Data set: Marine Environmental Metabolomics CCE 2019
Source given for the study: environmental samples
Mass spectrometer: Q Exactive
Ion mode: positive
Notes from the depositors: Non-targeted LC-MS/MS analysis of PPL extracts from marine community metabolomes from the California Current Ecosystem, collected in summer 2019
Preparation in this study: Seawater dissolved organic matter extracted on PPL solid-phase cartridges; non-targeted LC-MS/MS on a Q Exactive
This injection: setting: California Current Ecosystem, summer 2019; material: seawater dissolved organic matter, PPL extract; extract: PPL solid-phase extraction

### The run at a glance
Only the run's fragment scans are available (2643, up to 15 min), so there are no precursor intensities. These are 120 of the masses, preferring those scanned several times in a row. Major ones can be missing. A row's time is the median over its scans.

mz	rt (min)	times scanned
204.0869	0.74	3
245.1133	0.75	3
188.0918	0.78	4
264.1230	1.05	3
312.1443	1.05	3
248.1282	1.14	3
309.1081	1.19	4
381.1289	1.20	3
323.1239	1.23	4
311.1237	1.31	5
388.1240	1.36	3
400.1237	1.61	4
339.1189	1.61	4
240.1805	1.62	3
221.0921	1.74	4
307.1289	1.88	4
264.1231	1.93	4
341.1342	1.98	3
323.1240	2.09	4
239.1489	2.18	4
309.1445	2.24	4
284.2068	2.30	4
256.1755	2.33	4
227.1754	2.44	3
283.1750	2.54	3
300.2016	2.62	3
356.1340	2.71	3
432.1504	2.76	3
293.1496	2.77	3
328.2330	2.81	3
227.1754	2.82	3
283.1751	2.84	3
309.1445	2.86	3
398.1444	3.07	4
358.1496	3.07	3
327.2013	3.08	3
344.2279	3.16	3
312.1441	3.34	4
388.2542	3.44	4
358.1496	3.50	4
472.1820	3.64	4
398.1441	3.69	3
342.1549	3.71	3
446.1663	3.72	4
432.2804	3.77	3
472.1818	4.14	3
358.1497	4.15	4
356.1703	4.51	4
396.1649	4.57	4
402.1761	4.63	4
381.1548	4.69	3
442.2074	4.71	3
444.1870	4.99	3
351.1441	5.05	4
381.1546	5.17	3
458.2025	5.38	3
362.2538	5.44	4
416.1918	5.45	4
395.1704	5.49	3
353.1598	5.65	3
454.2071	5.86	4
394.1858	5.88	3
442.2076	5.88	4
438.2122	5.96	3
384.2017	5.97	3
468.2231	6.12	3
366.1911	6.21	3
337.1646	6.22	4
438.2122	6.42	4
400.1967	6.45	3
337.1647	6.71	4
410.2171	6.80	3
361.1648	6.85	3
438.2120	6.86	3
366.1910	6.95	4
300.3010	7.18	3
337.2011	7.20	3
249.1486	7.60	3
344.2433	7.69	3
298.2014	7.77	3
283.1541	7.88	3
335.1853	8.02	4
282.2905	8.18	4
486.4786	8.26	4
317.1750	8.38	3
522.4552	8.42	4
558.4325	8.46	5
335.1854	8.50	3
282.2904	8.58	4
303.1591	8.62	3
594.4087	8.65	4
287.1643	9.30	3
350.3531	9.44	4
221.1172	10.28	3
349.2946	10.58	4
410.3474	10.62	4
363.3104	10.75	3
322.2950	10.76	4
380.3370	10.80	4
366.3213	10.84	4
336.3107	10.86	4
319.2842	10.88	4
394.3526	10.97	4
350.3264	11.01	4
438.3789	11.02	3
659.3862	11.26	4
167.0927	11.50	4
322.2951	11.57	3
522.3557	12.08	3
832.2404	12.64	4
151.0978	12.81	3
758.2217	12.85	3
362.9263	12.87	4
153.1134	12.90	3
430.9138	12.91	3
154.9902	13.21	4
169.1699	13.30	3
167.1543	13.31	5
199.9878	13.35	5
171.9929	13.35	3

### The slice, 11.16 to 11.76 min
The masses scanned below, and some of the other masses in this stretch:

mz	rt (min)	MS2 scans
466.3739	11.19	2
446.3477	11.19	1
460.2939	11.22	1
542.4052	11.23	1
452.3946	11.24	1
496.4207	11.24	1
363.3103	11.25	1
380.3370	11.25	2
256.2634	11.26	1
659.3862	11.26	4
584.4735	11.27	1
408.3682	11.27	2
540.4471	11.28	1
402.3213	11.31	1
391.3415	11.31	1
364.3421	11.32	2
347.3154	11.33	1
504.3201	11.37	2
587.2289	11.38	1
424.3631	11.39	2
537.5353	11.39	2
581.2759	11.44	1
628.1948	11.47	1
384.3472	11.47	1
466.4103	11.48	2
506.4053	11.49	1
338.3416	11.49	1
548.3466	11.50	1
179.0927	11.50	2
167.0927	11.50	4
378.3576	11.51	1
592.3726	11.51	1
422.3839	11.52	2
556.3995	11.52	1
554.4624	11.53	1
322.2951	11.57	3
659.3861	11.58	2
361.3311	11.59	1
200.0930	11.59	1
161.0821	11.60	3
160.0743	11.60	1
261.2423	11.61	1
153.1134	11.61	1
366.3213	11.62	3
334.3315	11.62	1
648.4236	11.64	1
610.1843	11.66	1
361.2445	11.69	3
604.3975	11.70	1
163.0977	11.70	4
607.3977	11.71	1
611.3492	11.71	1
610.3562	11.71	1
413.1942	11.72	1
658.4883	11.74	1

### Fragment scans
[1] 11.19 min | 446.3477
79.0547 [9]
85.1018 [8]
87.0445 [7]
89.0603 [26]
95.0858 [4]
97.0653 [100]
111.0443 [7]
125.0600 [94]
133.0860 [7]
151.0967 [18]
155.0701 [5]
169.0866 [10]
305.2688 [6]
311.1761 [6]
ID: Likely formula C24H44O6 ([M+NH4]+, ion C24H48NO6+).
Peak formulas, by exact mass:
  79.0547 = C6H7+
  85.1018 = C6H13+
  87.0445 = C4H7O2+
  95.0858 = C7H11+
  97.0653 = C6H9O+
  111.0443 = C6H7O2+
  125.0600 = C7H9O2+
  151.0967 = C6H15O4+
  155.0701 = C8H11O3+
  169.0866 = C9H13O3+
  305.2688 = C17H37O4+ (C7H11NO2 lost)

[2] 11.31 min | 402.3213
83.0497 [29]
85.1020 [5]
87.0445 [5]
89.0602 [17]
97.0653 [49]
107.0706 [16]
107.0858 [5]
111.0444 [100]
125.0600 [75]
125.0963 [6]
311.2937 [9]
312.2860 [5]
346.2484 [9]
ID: Best ion formula, uncertain: C22H44NO5+. A better scan would help confirm this.
Peak formulas, by exact mass:
  83.0497 = C5H7O+
  85.1020 = C6H13+
  87.0445 = C4H7O2+
  97.0653 = C6H9O+
  107.0706 = C4H11O3+
  107.0858 = C8H11+
  111.0444 = C6H7O2+
  125.0600 = C7H9O2+
  125.0963 = C8H13O+

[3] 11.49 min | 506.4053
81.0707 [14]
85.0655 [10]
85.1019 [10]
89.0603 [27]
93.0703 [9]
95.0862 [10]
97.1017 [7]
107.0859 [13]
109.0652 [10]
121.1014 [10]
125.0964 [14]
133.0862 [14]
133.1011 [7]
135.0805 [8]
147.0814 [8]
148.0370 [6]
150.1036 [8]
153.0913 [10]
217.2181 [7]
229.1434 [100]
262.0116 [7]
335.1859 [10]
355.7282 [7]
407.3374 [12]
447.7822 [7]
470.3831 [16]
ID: Likely formula C27H52O7 ([M+NH4]+, ion C27H56NO7+). A better scan would help confirm this.
Peak formulas, by exact mass:
  81.0707 = C6H9+
  85.0655 = C5H9O+
  85.1019 = C6H13+
  93.0703 = C7H9+
  95.0862 = C7H11+
  97.1017 = C7H13+
  107.0859 = C8H11+
  109.0652 = C7H9O+
  121.1014 = C9H13+
  125.0964 = C8H13O+
  133.1011 = C10H13+
  135.0805 = C9H11O+
  147.0814 = C10H11O+
  153.0913 = C9H13O2+
  229.1434 = C12H21O4+
  407.3374 = C22H47O6+ (C5H9NO lost)

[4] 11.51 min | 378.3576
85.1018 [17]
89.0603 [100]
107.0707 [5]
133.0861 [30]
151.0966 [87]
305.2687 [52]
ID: [M+NH4]+ of C21H44O4; a weak lead is 2-[2-(2-pentadecoxyethoxy)ethoxy]ethanol, CCCCCCCCCCCCCCCOCCOCCOCCO or something close to it.
Peak formulas, by exact mass:
  85.1018 = C6H13+
  107.0707 = C4H11O3+
  151.0966 = C6H15O4+
  305.2687 = C17H37O4+ (C4H11N lost)

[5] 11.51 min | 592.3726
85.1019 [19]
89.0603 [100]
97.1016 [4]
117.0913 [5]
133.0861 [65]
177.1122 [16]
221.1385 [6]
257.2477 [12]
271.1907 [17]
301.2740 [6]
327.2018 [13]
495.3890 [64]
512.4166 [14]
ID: [M+NH4]+ of C26H54O11S; a weak lead is CCCCCCCCCCCCOCCOCCOCCOCCOCCOCCOCCOS(=O)(=O)O or something close to it.
Peak formulas, by exact mass:
  85.1019 = C6H13+
  89.0603 = C4H9O2+
  97.1016 = C7H13+
  117.0913 = C6H13O2+
  133.0861 = C6H13O3+
  177.1122 = C8H17O4+
  221.1385 = C10H21O5+
  257.2477 = C16H33O2+
  271.1907 = C15H27O4+
  301.2740 = C18H37O3+
  327.2018 = C14H31O8+

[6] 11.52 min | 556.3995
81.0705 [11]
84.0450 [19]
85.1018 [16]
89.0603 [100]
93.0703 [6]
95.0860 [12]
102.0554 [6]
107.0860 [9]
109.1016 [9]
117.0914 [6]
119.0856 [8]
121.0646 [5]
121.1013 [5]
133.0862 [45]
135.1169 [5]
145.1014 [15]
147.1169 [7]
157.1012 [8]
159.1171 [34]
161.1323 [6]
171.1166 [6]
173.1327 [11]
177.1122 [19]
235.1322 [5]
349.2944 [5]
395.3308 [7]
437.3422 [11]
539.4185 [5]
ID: Ion formula C34H54NO5+; adduct and structure open.
Peak formulas, by exact mass:
  81.0705 = C6H9+
  84.0450 = C4H6NO+
  85.1018 = C6H13+
  93.0703 = C7H9+
  95.0860 = C7H11+
  102.0554 = C4H8NO2+
  107.0860 = C8H11+
  109.1016 = C8H13+
  117.0914 = C6H13O2+
  119.0856 = C9H11+
  121.0646 = C8H9O+
  121.1013 = C9H13+
  135.1169 = C10H15+
  145.1014 = C11H13+
  147.1169 = C11H15+
  157.1012 = C12H13+
  159.1171 = C12H15+
  161.1323 = C12H17+
  171.1166 = C13H15+
  173.1327 = C13H17+
  437.3422 = C30H45O2+ (C4H9NO3 lost)

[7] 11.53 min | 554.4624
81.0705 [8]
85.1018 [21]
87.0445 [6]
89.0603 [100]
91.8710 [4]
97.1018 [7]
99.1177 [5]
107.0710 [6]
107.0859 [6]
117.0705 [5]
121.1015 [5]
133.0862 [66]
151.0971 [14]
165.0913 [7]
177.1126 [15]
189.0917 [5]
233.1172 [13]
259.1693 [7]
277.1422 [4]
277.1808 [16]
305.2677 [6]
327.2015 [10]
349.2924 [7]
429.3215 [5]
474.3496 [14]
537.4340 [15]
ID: Likely formula C29H60O8 ([M+NH4]+, ion C29H64NO8+). Class: Organooxygen compounds.
Peak formulas, by exact mass:
  81.0705 = C6H9+
  85.1018 = C6H13+
  87.0445 = C4H7O2+
  97.1018 = C7H13+
  99.1177 = C7H15+
  107.0710 = C4H11O3+
  107.0859 = C8H11+
  117.0705 = C9H9+
  121.1015 = C9H13+
  151.0971 = C6H15O4+
  165.0913 = C10H13O2+
  189.0917 = C12H13O2+
  259.1693 = C17H23O2+
  277.1808 = C17H25O3+
  327.2015 = C14H31O8+
Chance of each structure for C29H60O8 [M+NH4]+:
  CCCCCCCCCCCCCCCOCCOCCOCCOCCOCCOCCOCCO: 0.43
  CC(C)CCCC(C)CCCC(C)CCOCCOCCOCCOCCOCCOCCOCCO: 0.04
  something else: 0.53

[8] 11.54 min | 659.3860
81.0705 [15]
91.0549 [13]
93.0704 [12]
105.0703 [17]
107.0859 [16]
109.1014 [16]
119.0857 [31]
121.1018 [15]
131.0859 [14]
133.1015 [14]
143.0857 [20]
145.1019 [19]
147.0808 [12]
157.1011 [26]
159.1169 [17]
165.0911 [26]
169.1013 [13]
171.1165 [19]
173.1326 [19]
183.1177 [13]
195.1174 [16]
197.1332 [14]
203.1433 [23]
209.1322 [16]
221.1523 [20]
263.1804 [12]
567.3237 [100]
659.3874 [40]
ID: Low-mass fragments fit 173.1326 C13H17+, 169.1013 C13H13+, 145.1019 C11H13+, 143.0857 C11H11+, 133.1015 C10H13+, 131.0859 C10H11+, 121.1018 C9H13+, 119.0857 C9H11+, 109.1014 C8H13+, 107.0859 C8H11+, 105.0703 C8H9+, 93.0704 C7H9+, 91.0549 C7H7+, 81.0705 C6H9+.

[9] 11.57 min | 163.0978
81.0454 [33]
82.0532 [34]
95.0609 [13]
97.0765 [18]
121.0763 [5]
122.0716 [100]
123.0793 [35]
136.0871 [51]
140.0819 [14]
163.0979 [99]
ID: Ion formula C8H11N4+; adduct and structure open.
Peak formulas, by exact mass:
  81.0454 = C4H5N2+ (C4H6N2 lost)
  95.0609 = C5H7N2+ (C3H4N2 lost)
  97.0765 = C5H9N2+ (C3H2N2 lost)
  121.0763 = C7H9N2+ (CH2N2 lost)
  122.0716 = C6H8N3+ (C2H3N lost)
  123.0793 = C6H9N3+•
  136.0871 = C7H10N3+ (HCN lost)
  163.0979 = C8H11N4+ precursor

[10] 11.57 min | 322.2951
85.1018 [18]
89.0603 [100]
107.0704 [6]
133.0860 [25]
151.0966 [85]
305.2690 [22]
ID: [M+NH4]+ of C17H36O4; a weak lead is 2-[2-(2-undecoxyethoxy)ethoxy]ethanol, CCCCCCCCCCCOCCOCCOCCO or something close to it. Class: Organooxygen compounds.
Peak formulas, by exact mass:
  85.1018 = C6H13+
  107.0704 = C4H11O3+
  151.0966 = C6H15O4+ (C11H25N lost)
  305.2690 = C17H37O4+ (NH3 lost)

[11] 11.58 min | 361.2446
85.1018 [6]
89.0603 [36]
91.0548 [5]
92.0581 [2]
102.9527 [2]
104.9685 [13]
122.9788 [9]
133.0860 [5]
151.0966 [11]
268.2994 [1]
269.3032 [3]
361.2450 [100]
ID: Low-mass fragments fit 133.0860 C6H13O3+, 91.0548 C7H7+, 89.0603 C4H9O2+, 85.1018 C6H13+. Commonly read as 133.0860 (polyethylene glycol unit), 89.0603 (polyethylene glycol unit), though other structures fit.

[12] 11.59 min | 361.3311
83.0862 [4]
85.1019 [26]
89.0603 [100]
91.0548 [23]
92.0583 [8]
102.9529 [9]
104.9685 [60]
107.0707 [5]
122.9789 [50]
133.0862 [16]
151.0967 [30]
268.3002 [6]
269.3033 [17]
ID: Comes out with scan 4, and together they fit one molecule, C21H44O4, as [M+NH4]+ there and [M+H]+ here. The ion is then C21H45O4+.
Peak formulas, by exact mass:
  83.0862 = C6H11+
  85.1019 = C6H13+
  91.0548 = C7H7+
  107.0707 = C4H11O3+
  151.0967 = C6H15O4+
Chance of each structure for C21H44O4 [M+H]+:
  2-[2-(2-pentadecoxyethoxy)ethoxy]ethanol, CCCCCCCCCCCCCCCOCCOCCOCCO: 0.47
  something else: 0.53

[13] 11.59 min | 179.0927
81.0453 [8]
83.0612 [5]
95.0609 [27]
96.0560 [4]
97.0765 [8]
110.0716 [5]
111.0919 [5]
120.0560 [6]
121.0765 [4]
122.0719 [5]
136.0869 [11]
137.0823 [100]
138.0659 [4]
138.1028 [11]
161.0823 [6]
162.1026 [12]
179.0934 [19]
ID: Ion formula C8H11N4O+; adduct and structure open.
Peak formulas, by exact mass:
  81.0453 = C4H5N2+ (C4H6N2O lost)
  83.0612 = C4H7N2+ (C4H4N2O lost)
  95.0609 = C5H7N2+ (C3H4N2O lost)
  96.0560 = C4H6N3+ (C4H5NO lost)
  97.0765 = C5H9N2+ (C3H2N2O lost)
  110.0716 = C5H8N3+ (C3H3NO lost)
  111.0919 = C6H11N2+ (C2N2O lost)
  120.0560 = C6H6N3+ (C2H5NO lost)
  121.0765 = C7H9N2+ (CH2N2O lost)
  122.0719 = C6H8N3+ (C2H3NO lost)
  136.0869 = C7H10N3+ (HNCO lost)
  137.0823 = C6H9N4+ (C2H2O lost)
  138.0659 = C6H8N3O+ (C2H3N lost)
  161.0823 = C8H9N4+ (H2O lost)
  179.0934 = C8H11N4O+ precursor

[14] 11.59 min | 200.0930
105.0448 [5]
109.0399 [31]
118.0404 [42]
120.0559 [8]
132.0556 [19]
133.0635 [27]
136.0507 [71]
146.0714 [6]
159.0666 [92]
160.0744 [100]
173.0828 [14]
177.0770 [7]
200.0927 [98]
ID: Ion formula C10H10N5+; adduct and structure open.
Peak formulas, by exact mass:
  105.0448 = C6H5N2+ (C4H5N3 lost)
  118.0404 = C6H4N3+ (C4H6N2 lost)
  120.0559 = C6H6N3+ (C4H4N2 lost)
  132.0556 = C7H6N3+ (C3H4N2 lost)
  133.0635 = C7H7N3+•
  146.0714 = C8H8N3+ (C2H2N2 lost)
  159.0666 = C8H7N4+ (C2H3N lost)
  160.0744 = C8H8N4+•
  173.0828 = C9H9N4+ (HCN lost)
  200.0927 = C10H10N5+ precursor

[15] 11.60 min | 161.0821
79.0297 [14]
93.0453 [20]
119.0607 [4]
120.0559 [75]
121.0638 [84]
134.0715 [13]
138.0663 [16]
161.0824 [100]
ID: Ion formula C8H9N4+; adduct and structure open.
Peak formulas, by exact mass:
  79.0297 = C4H3N2+ (C4H6N2 lost)
  93.0453 = C5H5N2+ (C3H4N2 lost)
  119.0607 = C7H7N2+ (CH2N2 lost)
  120.0559 = C6H6N3+ (C2H3N lost)
  121.0638 = C6H7N3+•
  134.0715 = C7H8N3+ (HCN lost)
  161.0824 = C8H9N4+ precursor

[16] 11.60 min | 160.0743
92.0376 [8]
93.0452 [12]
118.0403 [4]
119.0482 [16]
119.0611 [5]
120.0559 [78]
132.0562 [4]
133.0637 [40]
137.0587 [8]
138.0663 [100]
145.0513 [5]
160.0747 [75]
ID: Mass differences fit HCN to 133.0637. Low-mass fragments fit 120.0559 C6H6N3+, 119.0611 C7H7N2+, 93.0452 C5H5N2+.

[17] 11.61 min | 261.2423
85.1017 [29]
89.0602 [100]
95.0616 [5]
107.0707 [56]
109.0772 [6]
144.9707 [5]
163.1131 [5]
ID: [M+H]+ of C15H32O3; probably 2-(2-undecoxyethoxy)ethanol, CCCCCCCCCCCOCCOCCO or a near isomer. Class: Organooxygen compounds.
Peak formulas, by exact mass:
  85.1017 = C6H13+ (C9H20O3 lost)
  107.0707 = C4H11O3+ (C11H22 lost)

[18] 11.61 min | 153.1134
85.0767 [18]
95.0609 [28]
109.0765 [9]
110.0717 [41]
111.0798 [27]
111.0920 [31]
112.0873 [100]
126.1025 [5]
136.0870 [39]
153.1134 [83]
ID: Ion formula C7H13N4+; adduct and structure open.
Peak formulas, by exact mass:
  85.0767 = C4H9N2+ (C3H4N2 lost)
  95.0609 = C5H7N2+ (C2H6N2 lost)
  109.0765 = C6H9N2+ (CH4N2 lost)
  110.0717 = C5H8N3+ (C2H5N lost)
  111.0920 = C6H11N2+ (CH2N2 lost)
  112.0873 = C5H10N3+ (C2H3N lost)
  126.1025 = C6H12N3+ (HCN lost)
  136.0870 = C7H10N3+ (NH3 lost)
  153.1134 = C7H13N4+ precursor

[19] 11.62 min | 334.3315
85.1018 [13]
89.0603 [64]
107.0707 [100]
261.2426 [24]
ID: [M+NH4]+ of C19H40O3; a weak lead is 2-(2-pentadecoxyethoxy)ethanol, CCCCCCCCCCCCCCCOCCOCCO or something close to it.
Peak formulas, by exact mass:
  85.1018 = C6H13+
  107.0707 = C4H11O3+
  261.2426 = C15H33O3+ (C4H11N lost)
Chance of each structure for C19H40O3 [M+NH4]+:
  2-(2-pentadecoxyethoxy)ethanol, CCCCCCCCCCCCCCCOCCOCCO: 0.30
  CC(C)CCCCCCCCCCCCOCCOCCO (in silico): 0.06
  2-[2-(3,7,11-trimethyldodecoxy)ethoxy]ethanol, CC(C)CCCC(C)CCCC(C)CCOCCOCCO: 0.03
  something else: 0.61

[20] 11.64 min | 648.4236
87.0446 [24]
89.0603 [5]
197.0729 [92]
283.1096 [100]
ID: Tentative formulas, best first: C33H63NO9P+, score 0.85. The first would be C33H62NO9P as [M+H]+. If C33H63NO9P+: assigned ions: 283.1096 C14H20O4P+, 87.0446 C4H7O2+.

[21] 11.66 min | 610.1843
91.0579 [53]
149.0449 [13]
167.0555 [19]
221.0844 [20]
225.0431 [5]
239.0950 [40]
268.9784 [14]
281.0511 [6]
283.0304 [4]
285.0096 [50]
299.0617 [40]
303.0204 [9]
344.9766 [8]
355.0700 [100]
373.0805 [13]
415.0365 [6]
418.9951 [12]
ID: Likely siloxane background ion.

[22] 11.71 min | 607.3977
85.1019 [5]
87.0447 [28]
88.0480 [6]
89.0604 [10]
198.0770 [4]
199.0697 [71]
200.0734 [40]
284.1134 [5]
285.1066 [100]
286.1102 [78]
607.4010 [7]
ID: Low-mass fragments fit 89.0604 C4H9O2+, 87.0447 C4H7O2+, 85.1019 C6H13+.

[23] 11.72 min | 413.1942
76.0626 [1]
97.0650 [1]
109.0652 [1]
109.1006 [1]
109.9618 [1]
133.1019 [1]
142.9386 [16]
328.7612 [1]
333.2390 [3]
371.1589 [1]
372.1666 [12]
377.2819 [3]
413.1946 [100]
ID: Mass differences fit SO3 to 333.2390. Low-mass fragments fit 133.1019 C10H13+, 109.0652 C7H9O+, 97.0650 C6H9O+.

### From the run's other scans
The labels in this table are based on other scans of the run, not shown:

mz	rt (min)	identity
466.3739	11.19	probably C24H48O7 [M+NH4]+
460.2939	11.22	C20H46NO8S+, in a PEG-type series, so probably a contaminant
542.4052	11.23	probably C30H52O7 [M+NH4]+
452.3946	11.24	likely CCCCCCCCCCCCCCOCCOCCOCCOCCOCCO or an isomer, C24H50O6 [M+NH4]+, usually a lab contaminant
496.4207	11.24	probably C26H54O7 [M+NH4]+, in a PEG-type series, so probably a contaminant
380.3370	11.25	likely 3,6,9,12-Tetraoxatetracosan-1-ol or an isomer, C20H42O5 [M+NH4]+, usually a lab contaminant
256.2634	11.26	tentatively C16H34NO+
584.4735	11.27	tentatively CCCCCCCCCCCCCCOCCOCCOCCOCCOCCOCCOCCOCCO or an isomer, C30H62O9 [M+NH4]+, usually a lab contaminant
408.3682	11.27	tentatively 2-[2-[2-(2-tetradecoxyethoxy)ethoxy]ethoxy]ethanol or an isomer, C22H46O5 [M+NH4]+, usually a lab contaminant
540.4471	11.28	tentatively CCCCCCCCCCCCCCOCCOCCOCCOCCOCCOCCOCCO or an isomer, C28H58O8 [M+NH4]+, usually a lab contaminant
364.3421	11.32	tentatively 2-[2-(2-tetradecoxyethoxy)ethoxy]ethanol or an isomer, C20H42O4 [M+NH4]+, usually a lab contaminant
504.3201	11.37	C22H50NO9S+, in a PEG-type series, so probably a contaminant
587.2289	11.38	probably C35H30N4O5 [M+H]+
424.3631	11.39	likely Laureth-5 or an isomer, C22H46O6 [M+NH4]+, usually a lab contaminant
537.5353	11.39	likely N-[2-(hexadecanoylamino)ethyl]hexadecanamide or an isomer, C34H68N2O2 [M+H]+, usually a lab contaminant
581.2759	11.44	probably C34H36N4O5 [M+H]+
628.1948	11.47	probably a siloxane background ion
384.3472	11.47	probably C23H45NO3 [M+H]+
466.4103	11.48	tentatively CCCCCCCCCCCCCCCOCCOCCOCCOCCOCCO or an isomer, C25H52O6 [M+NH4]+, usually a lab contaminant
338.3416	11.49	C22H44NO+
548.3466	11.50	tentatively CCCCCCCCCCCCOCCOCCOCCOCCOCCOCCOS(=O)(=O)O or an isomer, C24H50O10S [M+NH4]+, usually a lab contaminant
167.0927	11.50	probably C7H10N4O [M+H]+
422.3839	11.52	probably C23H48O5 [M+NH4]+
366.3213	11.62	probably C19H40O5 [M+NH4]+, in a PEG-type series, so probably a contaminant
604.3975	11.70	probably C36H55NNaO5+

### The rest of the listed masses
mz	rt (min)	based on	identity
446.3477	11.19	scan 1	probably C24H44O6 [M+NH4]+
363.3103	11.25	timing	probably [M+H]+ of the molecule that gives 380.3370 (likely 3,6,9,12-Tetraoxatetracosan-1-ol or an isomer), usually a lab contaminant
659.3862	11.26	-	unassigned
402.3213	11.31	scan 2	tentatively C22H44NO5+
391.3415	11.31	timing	probably [M+H]+ of the molecule that gives 408.3682 (C22H46O5), usually a lab contaminant
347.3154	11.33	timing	probably [M+H]+ of the molecule that gives 364.3421 (tentatively 2-[2-(2-tetradecoxyethoxy)ethoxy]ethanol or an isomer), usually a lab contaminant
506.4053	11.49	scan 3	probably C27H52O7 [M+NH4]+
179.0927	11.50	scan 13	C8H11N4O+
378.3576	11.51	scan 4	tentatively 2-[2-(2-pentadecoxyethoxy)ethoxy]ethanol or an isomer, C21H44O4 [M+NH4]+, usually a lab contaminant
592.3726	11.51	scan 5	tentatively CCCCCCCCCCCCOCCOCCOCCOCCOCCOCCOCCOS(=O)(=O)O or an isomer, C26H54O11S [M+NH4]+, usually a lab contaminant
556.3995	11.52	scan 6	C34H54NO5+
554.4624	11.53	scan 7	probably C29H60O8 [M+NH4]+
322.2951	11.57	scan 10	tentatively 2-[2-(2-undecoxyethoxy)ethoxy]ethanol or an isomer, C17H36O4 [M+NH4]+, usually a lab contaminant
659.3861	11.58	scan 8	unassigned
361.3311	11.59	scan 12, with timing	probably [M+H]+ of the molecule that gives 378.3576 (tentatively 2-[2-(2-pentadecoxyethoxy)ethoxy]ethanol or an isomer), usually a lab contaminant
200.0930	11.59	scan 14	C10H10N5+
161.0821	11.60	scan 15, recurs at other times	C8H9N4+ (perhaps background, or a peak's tail)
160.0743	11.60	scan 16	unassigned
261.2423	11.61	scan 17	likely 2-(2-undecoxyethoxy)ethanol or an isomer, C15H32O3 [M+H]+, usually a lab contaminant
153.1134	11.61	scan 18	C7H13N4+
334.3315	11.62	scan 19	tentatively 2-(2-pentadecoxyethoxy)ethanol or an isomer, C19H40O3 [M+NH4]+, usually a lab contaminant
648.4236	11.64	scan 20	unassigned
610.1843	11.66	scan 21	probably a siloxane background ion
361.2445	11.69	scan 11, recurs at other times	unassigned (perhaps background, or a peak's tail)
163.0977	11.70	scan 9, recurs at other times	C8H11N4+ (perhaps background, or a peak's tail)
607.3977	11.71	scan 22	unassigned
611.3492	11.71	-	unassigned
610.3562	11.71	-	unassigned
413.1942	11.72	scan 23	unassigned
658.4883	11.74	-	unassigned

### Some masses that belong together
- At 11.25 min, 2 masses probably come from one molecule, likely 3,6,9,12-Tetraoxatetracosan-1-ol or an isomer (C20H42O5), usually a lab contaminant: 380.3370 [M+NH4]+ and 363.3103 [M+H]+.
- At 11.27 min, 2 masses probably come from one molecule, tentatively 2-[2-[2-(2-tetradecoxyethoxy)ethoxy]ethoxy]ethanol or an isomer (C22H46O5), usually a lab contaminant: 408.3682 [M+NH4]+ and 391.3415 [M+H]+.
- At 11.32 min, 2 masses probably come from one molecule, tentatively 2-[2-(2-tetradecoxyethoxy)ethoxy]ethanol or an isomer (C20H42O4), usually a lab contaminant: 364.3421 [M+NH4]+ and 347.3154 [M+H]+.
- At 11.51 min, 2 masses probably come from one molecule, tentatively 2-[2-(2-pentadecoxyethoxy)ethoxy]ethanol or an isomer (C21H44O4), usually a lab contaminant: 378.3576 [M+NH4]+ and 361.3311 [M+H]+.